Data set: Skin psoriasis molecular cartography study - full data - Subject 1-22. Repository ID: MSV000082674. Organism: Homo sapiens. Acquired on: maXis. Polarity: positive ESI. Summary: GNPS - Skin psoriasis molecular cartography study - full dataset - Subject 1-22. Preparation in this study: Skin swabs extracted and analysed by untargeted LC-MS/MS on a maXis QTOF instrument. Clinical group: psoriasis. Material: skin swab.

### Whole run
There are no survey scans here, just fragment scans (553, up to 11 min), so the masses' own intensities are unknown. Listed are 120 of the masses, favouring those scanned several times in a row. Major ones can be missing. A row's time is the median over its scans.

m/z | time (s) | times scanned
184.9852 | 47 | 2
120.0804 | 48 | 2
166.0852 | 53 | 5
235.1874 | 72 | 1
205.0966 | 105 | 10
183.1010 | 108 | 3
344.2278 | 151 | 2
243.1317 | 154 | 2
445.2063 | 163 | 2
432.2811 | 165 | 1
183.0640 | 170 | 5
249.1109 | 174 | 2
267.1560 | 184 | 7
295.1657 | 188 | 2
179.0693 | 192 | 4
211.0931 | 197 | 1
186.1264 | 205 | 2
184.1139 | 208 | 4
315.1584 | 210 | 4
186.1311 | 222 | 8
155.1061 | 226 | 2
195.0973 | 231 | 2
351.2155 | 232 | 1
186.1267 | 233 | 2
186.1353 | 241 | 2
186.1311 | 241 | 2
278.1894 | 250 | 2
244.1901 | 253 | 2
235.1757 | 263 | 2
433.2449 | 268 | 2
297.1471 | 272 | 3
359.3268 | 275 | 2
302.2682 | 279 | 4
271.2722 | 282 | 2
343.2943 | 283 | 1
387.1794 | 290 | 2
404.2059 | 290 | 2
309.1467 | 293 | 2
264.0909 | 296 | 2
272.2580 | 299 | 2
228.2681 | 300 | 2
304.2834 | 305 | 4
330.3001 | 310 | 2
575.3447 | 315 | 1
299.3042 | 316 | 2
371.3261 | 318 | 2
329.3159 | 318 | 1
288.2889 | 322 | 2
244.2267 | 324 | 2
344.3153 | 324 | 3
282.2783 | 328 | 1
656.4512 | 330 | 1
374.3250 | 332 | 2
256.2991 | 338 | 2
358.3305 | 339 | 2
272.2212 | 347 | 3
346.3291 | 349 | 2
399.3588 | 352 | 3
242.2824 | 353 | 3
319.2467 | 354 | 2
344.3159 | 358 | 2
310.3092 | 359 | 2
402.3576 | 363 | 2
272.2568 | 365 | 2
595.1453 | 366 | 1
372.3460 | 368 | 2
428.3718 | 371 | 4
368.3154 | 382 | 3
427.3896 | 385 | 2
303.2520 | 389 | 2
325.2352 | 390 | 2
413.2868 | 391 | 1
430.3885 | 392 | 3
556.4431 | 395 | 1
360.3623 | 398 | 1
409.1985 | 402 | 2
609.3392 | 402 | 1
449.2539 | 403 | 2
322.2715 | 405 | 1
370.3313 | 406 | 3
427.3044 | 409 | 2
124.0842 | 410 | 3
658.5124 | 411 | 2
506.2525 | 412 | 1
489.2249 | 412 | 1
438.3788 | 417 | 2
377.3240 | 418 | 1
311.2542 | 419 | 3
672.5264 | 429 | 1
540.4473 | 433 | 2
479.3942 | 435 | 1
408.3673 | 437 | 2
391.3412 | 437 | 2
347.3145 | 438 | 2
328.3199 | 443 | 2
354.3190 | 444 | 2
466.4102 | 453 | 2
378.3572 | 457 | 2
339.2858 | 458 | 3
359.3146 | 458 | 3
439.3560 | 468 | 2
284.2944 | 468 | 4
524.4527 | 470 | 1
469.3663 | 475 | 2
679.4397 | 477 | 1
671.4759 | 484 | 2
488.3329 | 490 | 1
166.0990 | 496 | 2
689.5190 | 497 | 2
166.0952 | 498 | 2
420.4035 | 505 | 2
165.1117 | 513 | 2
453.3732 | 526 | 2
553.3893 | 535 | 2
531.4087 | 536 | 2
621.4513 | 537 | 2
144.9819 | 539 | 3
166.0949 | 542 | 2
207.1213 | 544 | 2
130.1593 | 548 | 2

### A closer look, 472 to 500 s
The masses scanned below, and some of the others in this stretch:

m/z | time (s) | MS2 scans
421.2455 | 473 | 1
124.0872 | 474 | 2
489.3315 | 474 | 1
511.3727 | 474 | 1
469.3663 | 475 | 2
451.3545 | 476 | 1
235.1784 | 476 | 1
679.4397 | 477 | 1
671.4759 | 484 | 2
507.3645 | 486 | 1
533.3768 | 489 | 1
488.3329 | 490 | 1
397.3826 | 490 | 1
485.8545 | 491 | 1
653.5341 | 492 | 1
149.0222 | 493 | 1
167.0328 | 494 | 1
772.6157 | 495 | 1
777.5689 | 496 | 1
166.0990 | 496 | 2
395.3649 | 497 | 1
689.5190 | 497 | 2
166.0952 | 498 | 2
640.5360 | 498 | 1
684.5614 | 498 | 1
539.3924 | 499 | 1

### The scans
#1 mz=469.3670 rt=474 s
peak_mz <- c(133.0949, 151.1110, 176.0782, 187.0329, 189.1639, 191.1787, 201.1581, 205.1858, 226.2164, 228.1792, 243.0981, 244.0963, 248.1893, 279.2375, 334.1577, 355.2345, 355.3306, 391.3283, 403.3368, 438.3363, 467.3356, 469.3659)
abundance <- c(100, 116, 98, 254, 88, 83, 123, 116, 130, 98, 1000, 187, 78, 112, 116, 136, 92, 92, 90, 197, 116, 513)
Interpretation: Ion formula C31H49O3+; adduct and structure open. A better scan would help confirm this. Some main peaks are unassigned, so the spectrum may be mixed.

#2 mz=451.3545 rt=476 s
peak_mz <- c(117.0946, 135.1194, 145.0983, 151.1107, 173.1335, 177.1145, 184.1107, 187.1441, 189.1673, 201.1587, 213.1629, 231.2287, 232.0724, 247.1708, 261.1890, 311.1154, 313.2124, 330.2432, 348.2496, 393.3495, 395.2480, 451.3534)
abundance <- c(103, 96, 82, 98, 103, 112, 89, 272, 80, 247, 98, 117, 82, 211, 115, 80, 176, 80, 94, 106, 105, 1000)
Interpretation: Ion formula C31H47O2+; adduct and structure open. A better scan would help confirm this.

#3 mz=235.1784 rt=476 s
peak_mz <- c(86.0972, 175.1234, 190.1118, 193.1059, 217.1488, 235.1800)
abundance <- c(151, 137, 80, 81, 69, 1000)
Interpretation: Ion formula probably C14H23N2O+. A better scan would help confirm this. Estimated probability 0.73.
Fragment ions:
- 235.1800: precursor
- 175.1234: C11H15N2+
- 86.0972: C5H12N+

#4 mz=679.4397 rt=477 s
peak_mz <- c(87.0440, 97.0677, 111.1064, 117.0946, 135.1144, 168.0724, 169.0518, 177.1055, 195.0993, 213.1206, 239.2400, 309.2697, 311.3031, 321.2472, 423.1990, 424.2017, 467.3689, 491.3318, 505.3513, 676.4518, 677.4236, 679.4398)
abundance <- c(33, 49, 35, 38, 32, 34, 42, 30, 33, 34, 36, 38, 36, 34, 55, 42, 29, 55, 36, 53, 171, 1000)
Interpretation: Ion formula C36H64NaO10+; adduct and structure open. A better scan would help confirm this.

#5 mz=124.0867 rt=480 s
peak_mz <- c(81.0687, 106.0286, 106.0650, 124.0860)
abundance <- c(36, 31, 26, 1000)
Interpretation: Ion C6H10N3+, likely [M+H]+ of C6H9N3; structure open.

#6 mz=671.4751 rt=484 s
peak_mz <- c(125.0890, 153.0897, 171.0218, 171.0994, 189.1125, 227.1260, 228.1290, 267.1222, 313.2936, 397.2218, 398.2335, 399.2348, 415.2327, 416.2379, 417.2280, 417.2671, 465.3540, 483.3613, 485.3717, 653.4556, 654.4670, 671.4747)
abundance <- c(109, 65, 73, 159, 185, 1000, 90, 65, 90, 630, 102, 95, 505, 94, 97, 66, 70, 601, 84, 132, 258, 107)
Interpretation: Ion formula probably C37H67O10+.
Fragment ions:
- 671.4747: precursor
- 654.4670: C37H66O9+•
- 465.3540: C28H49O5+
- 415.2327: C21H35O8+
- 399.2348: C21H35O7+
- 397.2218: C21H33O7+
- 267.1222: C14H19O5+
- 227.1260: C12H19O4+
- 189.1125: C9H17O4+
- 153.0897: C9H13O2+

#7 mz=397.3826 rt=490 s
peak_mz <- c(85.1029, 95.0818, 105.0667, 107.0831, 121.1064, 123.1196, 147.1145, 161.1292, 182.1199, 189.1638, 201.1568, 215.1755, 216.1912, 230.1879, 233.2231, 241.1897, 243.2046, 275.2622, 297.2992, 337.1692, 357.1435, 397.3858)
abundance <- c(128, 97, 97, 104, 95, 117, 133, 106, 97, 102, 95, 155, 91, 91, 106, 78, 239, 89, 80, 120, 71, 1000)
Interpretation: Ion formula probably C29H49+. A better scan would help confirm this.

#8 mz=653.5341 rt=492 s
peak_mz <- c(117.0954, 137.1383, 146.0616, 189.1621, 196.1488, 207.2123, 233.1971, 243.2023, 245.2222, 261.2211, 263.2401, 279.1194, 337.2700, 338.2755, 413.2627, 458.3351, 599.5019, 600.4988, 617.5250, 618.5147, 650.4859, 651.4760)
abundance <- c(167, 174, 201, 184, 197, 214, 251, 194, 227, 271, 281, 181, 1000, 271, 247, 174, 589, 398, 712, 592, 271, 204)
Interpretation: Ion formula C39H73O7+; adduct and structure open. A better scan would help confirm this. Some main peaks are unassigned, so the spectrum may be mixed.

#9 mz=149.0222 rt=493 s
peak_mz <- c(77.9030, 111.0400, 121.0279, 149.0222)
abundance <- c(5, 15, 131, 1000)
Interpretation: Ion formula probably C8H5O3+. A better scan would help confirm this. Estimated probability 0.74.
Fragment ions:
- 149.0222: precursor
- 121.0279: C7H5O2+

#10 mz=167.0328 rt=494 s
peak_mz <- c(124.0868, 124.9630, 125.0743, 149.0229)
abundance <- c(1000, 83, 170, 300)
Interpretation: Ion formula probably C8H7O4+.

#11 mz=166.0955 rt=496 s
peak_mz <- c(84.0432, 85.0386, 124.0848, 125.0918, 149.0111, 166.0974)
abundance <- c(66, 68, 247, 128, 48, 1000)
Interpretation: Neutral losses: C2H2O to 124.0848. Small ions: 85.0386 C3H5N2O+.

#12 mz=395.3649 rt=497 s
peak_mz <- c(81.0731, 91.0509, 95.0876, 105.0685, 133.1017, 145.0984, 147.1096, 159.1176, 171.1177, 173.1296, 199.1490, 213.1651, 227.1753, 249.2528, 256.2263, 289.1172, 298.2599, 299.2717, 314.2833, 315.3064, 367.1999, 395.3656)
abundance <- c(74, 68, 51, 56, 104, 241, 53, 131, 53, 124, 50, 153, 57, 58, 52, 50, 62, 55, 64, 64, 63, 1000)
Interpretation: Ion formula C29H47+; adduct and structure open. A better scan would help confirm this.

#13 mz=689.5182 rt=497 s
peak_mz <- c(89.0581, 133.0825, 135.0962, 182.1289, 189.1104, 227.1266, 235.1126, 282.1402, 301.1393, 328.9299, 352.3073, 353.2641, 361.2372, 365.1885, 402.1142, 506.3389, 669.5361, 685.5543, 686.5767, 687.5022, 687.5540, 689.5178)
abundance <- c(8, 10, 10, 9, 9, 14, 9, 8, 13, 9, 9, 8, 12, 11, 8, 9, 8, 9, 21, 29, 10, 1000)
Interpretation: Ion formula probably C36H74NaO10+. This ion alone may not settle the call.

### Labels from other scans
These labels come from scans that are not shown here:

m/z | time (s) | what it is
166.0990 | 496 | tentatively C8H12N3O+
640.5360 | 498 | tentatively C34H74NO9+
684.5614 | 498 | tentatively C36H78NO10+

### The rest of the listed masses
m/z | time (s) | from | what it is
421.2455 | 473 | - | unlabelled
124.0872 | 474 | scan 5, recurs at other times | probably C6H9N3 [M+H]+ (perhaps background, or a peak's tail)
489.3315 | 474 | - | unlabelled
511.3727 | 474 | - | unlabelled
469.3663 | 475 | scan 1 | probably C31H49O3+ (the spectrum may be mixed)
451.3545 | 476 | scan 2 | probably C31H47O2+
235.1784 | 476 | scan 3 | tentatively C14H23N2O+
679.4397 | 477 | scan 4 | probably C36H64NaO10+
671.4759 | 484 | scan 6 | tentatively C37H67O10+
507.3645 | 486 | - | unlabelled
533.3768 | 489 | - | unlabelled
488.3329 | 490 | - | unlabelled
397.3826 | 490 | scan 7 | tentatively C29H49+
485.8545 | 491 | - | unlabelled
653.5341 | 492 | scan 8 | probably C39H73O7+ (the spectrum may be mixed)
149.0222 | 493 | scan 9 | tentatively C8H5O3+
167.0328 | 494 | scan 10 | tentatively C8H7O4+
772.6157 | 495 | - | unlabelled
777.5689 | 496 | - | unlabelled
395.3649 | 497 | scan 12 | probably C29H47+
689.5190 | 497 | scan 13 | tentatively C36H74NaO10+
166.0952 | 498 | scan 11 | unlabelled
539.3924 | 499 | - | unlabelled